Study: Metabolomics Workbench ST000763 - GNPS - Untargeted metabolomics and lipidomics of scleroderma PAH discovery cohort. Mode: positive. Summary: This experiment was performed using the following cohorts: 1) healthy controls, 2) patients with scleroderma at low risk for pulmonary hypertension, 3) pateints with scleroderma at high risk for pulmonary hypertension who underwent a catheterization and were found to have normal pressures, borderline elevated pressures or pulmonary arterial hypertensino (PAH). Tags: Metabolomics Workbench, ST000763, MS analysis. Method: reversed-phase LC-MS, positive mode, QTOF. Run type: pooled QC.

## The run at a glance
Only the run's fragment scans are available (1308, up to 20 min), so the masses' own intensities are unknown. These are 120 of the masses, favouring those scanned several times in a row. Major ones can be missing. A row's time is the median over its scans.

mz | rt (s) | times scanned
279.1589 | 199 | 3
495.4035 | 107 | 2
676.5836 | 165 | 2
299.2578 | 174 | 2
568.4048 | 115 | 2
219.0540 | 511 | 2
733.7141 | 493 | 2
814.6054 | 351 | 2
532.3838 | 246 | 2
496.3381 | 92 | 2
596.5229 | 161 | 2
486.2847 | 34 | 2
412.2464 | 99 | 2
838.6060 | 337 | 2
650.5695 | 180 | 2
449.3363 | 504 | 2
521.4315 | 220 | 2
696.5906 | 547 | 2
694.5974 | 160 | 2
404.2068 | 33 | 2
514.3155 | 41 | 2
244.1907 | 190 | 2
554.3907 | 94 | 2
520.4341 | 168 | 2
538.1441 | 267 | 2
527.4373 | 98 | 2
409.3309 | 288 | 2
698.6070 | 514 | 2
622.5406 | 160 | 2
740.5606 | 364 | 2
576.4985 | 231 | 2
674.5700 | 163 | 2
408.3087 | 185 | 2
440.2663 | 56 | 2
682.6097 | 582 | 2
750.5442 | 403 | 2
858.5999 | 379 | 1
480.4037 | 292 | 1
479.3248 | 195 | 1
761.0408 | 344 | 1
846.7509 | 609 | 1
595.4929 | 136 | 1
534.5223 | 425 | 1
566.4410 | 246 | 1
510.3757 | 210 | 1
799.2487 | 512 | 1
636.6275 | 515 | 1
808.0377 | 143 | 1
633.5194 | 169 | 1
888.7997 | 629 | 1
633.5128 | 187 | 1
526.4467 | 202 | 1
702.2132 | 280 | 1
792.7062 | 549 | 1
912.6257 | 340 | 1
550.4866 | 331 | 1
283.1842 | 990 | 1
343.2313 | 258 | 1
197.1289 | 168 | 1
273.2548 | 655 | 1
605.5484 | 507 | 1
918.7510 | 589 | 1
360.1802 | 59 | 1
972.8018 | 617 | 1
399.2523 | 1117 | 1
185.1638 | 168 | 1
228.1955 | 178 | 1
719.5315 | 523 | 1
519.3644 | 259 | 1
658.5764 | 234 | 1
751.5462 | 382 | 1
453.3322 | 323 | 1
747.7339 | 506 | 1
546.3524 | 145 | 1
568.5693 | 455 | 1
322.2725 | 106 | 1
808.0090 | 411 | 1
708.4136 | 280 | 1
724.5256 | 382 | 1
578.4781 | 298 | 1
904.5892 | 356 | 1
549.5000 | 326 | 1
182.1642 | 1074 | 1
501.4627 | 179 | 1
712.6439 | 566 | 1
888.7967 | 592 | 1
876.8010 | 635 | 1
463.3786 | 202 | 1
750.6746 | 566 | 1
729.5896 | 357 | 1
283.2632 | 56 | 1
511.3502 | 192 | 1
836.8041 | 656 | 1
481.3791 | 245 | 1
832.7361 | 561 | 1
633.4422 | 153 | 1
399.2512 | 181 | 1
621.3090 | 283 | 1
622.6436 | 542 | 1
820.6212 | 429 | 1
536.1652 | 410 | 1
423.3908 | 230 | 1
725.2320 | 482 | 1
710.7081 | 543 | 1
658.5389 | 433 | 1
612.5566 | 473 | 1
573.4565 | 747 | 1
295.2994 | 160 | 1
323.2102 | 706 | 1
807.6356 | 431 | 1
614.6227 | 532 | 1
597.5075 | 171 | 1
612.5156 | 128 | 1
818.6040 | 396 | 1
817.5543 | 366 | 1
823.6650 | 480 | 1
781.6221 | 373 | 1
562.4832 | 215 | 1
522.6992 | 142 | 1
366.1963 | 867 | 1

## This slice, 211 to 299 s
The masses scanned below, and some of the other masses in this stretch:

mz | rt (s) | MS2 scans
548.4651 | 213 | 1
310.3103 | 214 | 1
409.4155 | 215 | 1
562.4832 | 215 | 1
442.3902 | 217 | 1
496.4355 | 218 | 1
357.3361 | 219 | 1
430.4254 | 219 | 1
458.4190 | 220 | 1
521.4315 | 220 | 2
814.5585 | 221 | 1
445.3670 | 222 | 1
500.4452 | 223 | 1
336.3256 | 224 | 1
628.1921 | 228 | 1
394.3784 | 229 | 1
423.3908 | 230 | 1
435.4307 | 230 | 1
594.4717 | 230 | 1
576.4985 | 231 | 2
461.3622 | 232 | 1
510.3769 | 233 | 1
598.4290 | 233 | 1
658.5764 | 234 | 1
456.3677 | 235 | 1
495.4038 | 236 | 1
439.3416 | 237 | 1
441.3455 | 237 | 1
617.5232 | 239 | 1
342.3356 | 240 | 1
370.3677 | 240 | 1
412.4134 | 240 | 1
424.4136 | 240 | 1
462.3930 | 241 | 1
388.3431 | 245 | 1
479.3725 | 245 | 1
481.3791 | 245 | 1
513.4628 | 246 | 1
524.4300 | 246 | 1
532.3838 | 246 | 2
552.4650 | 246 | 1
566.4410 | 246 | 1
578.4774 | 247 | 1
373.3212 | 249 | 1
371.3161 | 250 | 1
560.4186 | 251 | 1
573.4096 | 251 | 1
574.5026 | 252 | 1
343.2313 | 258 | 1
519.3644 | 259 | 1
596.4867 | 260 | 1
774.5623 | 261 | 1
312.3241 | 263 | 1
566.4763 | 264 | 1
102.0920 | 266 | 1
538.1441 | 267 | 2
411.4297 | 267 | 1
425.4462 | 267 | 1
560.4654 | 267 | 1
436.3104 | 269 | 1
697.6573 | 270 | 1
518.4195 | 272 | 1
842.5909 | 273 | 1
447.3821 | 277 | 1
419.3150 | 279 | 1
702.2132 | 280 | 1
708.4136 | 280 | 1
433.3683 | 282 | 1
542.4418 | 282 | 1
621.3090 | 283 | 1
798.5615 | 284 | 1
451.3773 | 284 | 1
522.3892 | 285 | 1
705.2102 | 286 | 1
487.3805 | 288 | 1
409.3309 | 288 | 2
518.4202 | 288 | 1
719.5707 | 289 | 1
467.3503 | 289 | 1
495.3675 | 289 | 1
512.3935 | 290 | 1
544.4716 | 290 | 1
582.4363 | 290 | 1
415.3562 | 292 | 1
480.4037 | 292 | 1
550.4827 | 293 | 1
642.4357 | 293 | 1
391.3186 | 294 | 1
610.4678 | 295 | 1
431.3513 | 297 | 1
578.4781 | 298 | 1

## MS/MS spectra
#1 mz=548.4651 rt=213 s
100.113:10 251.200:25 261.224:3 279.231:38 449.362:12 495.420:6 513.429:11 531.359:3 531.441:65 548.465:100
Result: Best ion formula, uncertain: C34H62NO4+.
Peak formulas, by exact mass: 548.465 = precursor; 531.441 = C34H59O4+; 513.429 = C34H57O3+; 495.420 = C34H55O2+; 449.362 = C28H49O4+; 279.231 = C18H31O2+; 251.200 = C16H27O2+

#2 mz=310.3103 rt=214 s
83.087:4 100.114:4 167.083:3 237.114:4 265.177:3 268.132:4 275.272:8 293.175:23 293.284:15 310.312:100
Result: Best ion formula, uncertain: C20H40NO+. This scan alone may not settle the call.

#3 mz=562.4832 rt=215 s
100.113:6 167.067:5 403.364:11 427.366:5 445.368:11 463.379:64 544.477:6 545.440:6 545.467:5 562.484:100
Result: Ranked ion formulas (unconfirmed): C35H64NO4+ 0.48.

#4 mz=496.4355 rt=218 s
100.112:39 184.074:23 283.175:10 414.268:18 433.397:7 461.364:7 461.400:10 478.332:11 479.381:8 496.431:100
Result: Mass differences fit H2O + NH3 to 461.400. Small ions: 100.112 C6H14N+.

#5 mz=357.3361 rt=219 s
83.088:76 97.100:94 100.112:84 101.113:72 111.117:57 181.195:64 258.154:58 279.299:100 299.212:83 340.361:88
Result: Best ion formula, uncertain: C22H45O3+. This scan alone may not settle the call.

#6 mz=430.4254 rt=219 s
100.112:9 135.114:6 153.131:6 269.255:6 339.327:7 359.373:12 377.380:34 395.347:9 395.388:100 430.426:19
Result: Likely formula C26H52O3 ([M+NH4]+, ion C26H56NO3+). Class: Fatty Acyls. This scan alone may not settle the call.
Possible structures for C26H52O3 [M+NH4]+ (probability): 16-hydroxyhexacosanoic acid, CCCCCCCCCCC(O)CCCCCCCCCCCCCCC(=O)O: 0.04; 17-hydroxyhexacosanoic acid, CCCCCCCCCC(O)CCCCCCCCCCCCCCCC(=O)O: 0.04; 15-hydroxyhexacosanoic acid, CCCCCCCCCCCC(O)CCCCCCCCCCCCCC(=O)O: 0.04; 14-hydroxyhexacosanoic acid, CCCCCCCCCCCCC(O)CCCCCCCCCCCCC(=O)O: 0.03; 20-hydroxyhexacosanoic acid, CCCCCCC(O)CCCCCCCCCCCCCCCCCCC(=O)O: 0.03; other: 0.82
Peak formulas, by exact mass: 430.426 = precursor; 395.388 = C26H51O2+; 377.380 = C26H49O+

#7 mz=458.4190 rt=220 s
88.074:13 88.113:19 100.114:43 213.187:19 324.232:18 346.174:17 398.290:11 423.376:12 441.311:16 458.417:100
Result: Small ions: 88.113 C5H14N+.

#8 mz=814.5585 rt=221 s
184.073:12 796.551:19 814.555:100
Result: Likely formula C44H80NO10P ([M+H]+, ion C44H81NO10P+). Class: Glycerophospholipids.
Possible structures (probability): p-isopgf2-pc, CCCCCCCCCCCCCCCC(=O)OCC(COP(=O)([O-])OCC[N+](C)(C)C)OC(=O)CCCC=CCC1C(O)CC(O)C1C=CC(O)CCCCC as [M+H-H2O]+: 0.08; CCC=CCC(O)C=CC1C2CC(OO2)C1CC=CCCCC(=O)OC(COCCCCCCCCCCCCCCCC)COP(=O)([O-])OCC[N+](C)(C)C as [M+H]+: 0.05; other: 0.87
Peak formulas, by exact mass: 814.555 = precursor; 796.551 = C44H79NO9P+; 184.073 = C5H15NO4P+

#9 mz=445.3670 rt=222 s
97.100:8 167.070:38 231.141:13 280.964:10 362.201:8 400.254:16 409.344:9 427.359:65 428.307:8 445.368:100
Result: Composition C29H49O3+; not identified further.
Peak formulas, by exact mass: 445.368 = precursor; 427.359 = C29H47O2+; 167.070 = C9H11O3+

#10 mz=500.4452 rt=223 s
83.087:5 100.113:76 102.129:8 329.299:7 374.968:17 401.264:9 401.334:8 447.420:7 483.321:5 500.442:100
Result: Best ion formula, uncertain: C33H58NO2+.
Peak formulas, by exact mass: 500.442 = precursor; 447.420 = C30H55O2+; 102.129 = C6H16N+; 100.113 = C6H14N+; 83.087 = C6H11+

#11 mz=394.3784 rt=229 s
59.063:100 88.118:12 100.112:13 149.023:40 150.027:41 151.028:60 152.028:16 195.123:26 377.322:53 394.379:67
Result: Small ions: 100.112 C6H14N+.

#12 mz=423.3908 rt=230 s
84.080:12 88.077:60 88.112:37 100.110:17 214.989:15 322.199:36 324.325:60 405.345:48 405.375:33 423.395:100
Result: Small ions: 88.112 C5H14N+.

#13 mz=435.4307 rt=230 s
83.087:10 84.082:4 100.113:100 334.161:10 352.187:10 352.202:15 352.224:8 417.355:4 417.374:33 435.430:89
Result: Best ion formula, uncertain: C28H55N2O+. This scan alone may not settle the call.

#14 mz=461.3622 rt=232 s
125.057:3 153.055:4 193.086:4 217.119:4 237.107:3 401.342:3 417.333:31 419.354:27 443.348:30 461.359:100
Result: Mass differences fit C2H2O to 419.354, C2H4O2 to 401.342. Small ions: 153.055 C8H9O3+.

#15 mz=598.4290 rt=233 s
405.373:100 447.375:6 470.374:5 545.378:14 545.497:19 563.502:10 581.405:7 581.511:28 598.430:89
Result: Likely formula C33H56O8 ([M+NH4]+, ion C33H60NO8+). This scan alone may not settle the call.
Possible structures for C33H56O8 [M+NH4]+ (probability): CCCCCCCCCCCCCCCCCCCCCc1cc(O)cc(OC2OC(C(=O)O)C(O)C(O)C2O)c1 (in silico): 0.17; other: 0.83
Peak formulas, by exact mass: 598.430 = precursor; 581.405 = C33H57O8+; 405.373 = C27H49O2+

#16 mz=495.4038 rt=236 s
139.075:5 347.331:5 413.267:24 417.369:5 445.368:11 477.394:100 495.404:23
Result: Level 4: C30H54O5 | [M+H]+.
Peak formulas, by exact mass: 495.404 = precursor; 477.394 = C30H53O4+; 445.368 = C29H49O3+; 347.331 = C24H43O+; 139.075 = C8H11O2+

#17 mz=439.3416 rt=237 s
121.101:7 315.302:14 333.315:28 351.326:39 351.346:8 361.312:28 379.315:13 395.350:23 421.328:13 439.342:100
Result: Likely formula C26H46O5 ([M+H]+, ion C26H47O5+).
Possible structures for C26H46O5 [M+H]+ (probability): CCCCCCCCCCCCCCCCCC=C1CC(CO)(COC(C)=O)OC1=O: 0.46; other: 0.54
Peak formulas, by exact mass: 439.342 = precursor; 395.350 = C25H47O3+; 361.312 = C24H41O2+; 351.326 = C23H43O2+; 333.315 = C23H41O+; 121.101 = C9H13+

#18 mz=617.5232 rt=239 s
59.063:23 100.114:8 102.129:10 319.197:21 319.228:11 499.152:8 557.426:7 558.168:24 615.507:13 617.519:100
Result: Composition C38H69N2O4+; not identified further. This ion alone may not settle the call.

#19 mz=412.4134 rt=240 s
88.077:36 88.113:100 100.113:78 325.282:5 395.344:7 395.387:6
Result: Composition C26H54NO2+; not identified further. This scan alone may not settle the call.
Peak formulas, by exact mass: 395.387 = C26H51O2+; 100.113 = C6H14N+; 88.077 = C4H10NO+

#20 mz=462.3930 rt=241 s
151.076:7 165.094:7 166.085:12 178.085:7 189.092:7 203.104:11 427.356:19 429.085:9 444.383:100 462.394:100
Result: Best ion formula, uncertain: C29H52NO3+. This ion alone may not settle the call.
Peak formulas, by exact mass: 462.394 = precursor; 444.383 = C29H50NO2+; 427.356 = C29H47O2+; 189.092 = C12H13O2+; 151.076 = C9H11O2+

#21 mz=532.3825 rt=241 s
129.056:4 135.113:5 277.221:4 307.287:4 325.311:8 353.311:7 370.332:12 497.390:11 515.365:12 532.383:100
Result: Mass differences fit C6H10O5 to 370.332. Small ions: 135.113 C5H15N2O2+, 129.056 C6H9O3+.

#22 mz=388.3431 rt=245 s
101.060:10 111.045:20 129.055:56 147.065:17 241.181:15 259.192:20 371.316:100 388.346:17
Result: Likely Di(2-ethylhexyl) adipate, CCCCC(CC)COC(=O)CCCCC(=O)OCC(CC)CCCC (C22H42O4, [M+NH4]+). Class: Fatty Acyls.
Possible structures for C22H42O4 [M+NH4]+ (probability): Di(2-ethylhexyl) adipate, CCCCC(CC)COC(=O)CCCCC(=O)OCC(CC)CCCC: 0.85; Dioctyl adipate, CCCCCCCCOC(=O)CCCCC(=O)OCCCCCCCC: 0.07; other: 0.08
Peak formulas, by exact mass: 388.346 = precursor; 371.316 = C22H43O4+; 259.192 = C14H27O4+ from *OC(=O)CCCCC(=O)OCC(CC)CCCC; 147.065 = C6H11O4+; 129.055 = C6H9O3+; 101.060 = C5H9O2+

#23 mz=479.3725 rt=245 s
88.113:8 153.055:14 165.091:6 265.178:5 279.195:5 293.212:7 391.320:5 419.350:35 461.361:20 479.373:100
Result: Likely formula C29H50O5 ([M+H]+, ion C29H51O5+).
Peak formulas, by exact mass: 479.373 = precursor; 461.361 = C29H49O4+; 419.350 = C27H47O3+; 391.320 = C25H43O3+; 293.212 = C18H29O3+; 279.195 = C17H27O3+; 165.091 = C10H13O2+; 153.055 = C8H9O3+

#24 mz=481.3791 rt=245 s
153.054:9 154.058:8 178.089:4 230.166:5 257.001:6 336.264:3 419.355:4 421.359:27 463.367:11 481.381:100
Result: Best ion formula, uncertain: C29H51O5+. What was isolated is the M+2 isotope of that ion.

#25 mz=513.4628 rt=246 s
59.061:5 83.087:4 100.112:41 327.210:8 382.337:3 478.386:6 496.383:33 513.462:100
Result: Small ions: 100.112 C6H14N+, 59.061 C2H7N2+.

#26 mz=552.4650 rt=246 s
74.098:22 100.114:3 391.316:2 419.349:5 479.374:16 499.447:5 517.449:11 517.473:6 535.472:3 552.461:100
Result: Best ion formula, uncertain: C33H62NO5+. This scan alone may not settle the call.

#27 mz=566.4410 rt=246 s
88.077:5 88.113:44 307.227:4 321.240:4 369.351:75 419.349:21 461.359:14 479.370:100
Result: Best ion formula, uncertain: C33H60NO6+. This scan alone may not settle the call.

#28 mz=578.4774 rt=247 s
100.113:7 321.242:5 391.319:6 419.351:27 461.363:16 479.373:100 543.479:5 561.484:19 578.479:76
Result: Ranked ion formulas (unconfirmed): C35H64NO5+ 0.72. Assuming C35H64NO5+: assigned product ions: 479.373 C29H51O5+, 461.363 C29H49O4+, 419.351 C27H47O3+, 321.242 C20H33O3+.

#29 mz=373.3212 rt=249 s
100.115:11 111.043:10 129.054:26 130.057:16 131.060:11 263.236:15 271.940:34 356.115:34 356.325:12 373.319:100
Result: Small ions: 131.060 C8H7N2+.

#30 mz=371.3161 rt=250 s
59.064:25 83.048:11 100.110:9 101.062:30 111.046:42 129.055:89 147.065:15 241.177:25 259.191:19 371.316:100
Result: Composition C22H43O4+; not identified further. This scan alone may not settle the call.

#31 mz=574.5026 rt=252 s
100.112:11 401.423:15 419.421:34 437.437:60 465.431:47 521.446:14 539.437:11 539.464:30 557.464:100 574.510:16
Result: Composition C33H68NO6+; not identified further. This scan alone may not settle the call.

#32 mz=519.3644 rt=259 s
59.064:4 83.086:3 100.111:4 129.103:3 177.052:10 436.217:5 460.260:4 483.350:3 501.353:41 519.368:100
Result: Small ions: 100.111 C6H14N+, 83.086 C6H11+.

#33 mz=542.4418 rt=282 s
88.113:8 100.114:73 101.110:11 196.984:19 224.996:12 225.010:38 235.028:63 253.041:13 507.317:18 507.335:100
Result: Small ions: 88.113 C5H14N+.

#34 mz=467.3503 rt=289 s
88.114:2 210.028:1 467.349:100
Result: Best ion formula, uncertain: C29H48NaO3+. This ion alone may not settle the call.

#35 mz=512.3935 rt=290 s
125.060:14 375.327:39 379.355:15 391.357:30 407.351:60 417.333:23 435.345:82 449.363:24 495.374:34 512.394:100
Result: Likely formula C29H50O6 ([M+NH4]+, ion C29H54NO6+).
Peak formulas, by exact mass: 512.394 = precursor; 449.363 = C28H49O4+; 435.345 = C27H47O4+; 407.351 = C26H47O3+; 391.357 = C26H47O2+; 379.355 = C25H47O2+; 375.327 = C25H43O2+; 125.060 = C7H9O2+

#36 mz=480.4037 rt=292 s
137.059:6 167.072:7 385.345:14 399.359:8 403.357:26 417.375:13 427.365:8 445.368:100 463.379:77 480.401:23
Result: Composition C29H54NO4+; not identified further.
Peak formulas, by exact mass: 480.401 = precursor; 463.379 = C29H51O4+; 445.368 = C29H49O3+; 417.375 = C28H49O2+; 403.357 = C27H47O2+; 385.345 = C27H45O+; 137.059 = C8H9O2+

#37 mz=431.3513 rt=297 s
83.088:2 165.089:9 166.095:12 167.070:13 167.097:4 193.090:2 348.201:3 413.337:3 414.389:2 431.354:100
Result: Best ion formula, uncertain: C28H47O3+.

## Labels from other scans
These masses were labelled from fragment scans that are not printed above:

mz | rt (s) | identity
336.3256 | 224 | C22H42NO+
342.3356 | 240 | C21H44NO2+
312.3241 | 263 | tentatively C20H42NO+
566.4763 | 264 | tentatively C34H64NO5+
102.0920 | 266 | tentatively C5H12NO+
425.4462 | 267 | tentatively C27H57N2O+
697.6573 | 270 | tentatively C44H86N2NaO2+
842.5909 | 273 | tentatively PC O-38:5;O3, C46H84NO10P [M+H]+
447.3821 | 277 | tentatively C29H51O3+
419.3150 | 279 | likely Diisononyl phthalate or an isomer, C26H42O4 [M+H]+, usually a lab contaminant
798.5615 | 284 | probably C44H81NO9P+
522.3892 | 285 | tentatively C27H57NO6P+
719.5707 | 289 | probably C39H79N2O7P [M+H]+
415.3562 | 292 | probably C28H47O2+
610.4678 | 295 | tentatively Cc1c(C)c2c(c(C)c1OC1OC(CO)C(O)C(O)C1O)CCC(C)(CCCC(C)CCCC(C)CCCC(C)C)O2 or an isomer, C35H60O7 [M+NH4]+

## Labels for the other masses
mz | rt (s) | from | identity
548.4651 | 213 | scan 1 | tentatively C34H62NO4+
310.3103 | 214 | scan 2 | tentatively C20H40NO+
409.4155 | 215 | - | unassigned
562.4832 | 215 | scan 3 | unassigned
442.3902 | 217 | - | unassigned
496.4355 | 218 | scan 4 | unassigned
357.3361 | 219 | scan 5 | tentatively C22H45O3+
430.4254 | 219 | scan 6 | probably C26H52O3 [M+NH4]+
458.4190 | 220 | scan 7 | unassigned
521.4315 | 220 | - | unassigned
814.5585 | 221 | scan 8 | probably C44H80NO10P [M+H]+
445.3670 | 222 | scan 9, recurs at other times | C29H49O3+ (perhaps background, or a peak's tail)
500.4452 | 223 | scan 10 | tentatively C33H58NO2+
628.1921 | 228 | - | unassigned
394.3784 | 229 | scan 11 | unassigned
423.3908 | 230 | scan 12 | unassigned
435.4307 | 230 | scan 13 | tentatively C28H55N2O+
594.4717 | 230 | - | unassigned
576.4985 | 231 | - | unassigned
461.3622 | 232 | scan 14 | unassigned
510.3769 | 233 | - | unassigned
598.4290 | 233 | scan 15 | probably C33H56O8 [M+NH4]+
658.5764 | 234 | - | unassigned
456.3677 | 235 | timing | probably [M+NH4]+ of the molecule that gives 439.3416 (C26H46O5)
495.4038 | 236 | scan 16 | probably C30H54O5 [M+H]+
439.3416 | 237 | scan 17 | probably C26H46O5 [M+H]+
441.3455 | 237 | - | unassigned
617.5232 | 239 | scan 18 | probably C38H69N2O4+
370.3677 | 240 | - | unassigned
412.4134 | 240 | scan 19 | probably C26H54NO2+
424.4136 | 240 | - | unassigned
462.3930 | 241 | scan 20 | tentatively C29H52NO3+
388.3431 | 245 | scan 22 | likely Di(2-ethylhexyl) adipate, C22H42O4 [M+NH4]+, usually a lab contaminant
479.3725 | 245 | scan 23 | probably C29H50O5 [M+H]+
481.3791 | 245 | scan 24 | perhaps an isotope peak of C29H51O5+
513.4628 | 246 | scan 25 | unassigned
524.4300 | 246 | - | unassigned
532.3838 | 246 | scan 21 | unassigned
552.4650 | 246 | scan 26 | tentatively C33H62NO5+
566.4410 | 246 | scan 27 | tentatively C33H60NO6+
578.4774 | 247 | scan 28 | unassigned
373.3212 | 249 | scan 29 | unassigned
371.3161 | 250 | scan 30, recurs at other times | probably C22H43O4+ (perhaps background, or a peak's tail)
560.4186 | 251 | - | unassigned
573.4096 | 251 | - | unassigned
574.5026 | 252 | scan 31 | probably C33H68NO6+
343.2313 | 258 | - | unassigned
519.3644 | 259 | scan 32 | unassigned
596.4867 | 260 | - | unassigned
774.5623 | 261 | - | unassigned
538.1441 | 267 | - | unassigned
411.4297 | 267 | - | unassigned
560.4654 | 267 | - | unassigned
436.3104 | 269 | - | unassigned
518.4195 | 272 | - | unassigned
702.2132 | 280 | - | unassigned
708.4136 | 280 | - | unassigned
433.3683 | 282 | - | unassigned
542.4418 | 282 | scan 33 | unassigned
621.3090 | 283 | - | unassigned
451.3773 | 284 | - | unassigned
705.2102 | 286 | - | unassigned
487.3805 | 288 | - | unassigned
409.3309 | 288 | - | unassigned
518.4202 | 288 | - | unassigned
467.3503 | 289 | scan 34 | tentatively C29H48NaO3+
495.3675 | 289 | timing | probably [M+H]+ of the molecule that gives 512.3935 (C29H50O6)
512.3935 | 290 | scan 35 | probably C29H50O6 [M+NH4]+
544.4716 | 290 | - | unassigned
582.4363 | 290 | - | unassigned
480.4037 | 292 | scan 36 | C29H54NO4+
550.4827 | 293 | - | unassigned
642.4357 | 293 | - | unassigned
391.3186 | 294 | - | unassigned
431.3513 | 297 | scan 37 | tentatively C28H47O3+
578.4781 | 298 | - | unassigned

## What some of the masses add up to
- At 237 s, 2 masses probably come from one molecule, C26H46O5: 439.3416 [M+H]+ and 456.3677 [M+NH4]+.
- At 290 s, 2 masses probably come from one molecule, C29H50O6: 512.3935 [M+NH4]+ and 495.3675 [M+H]+.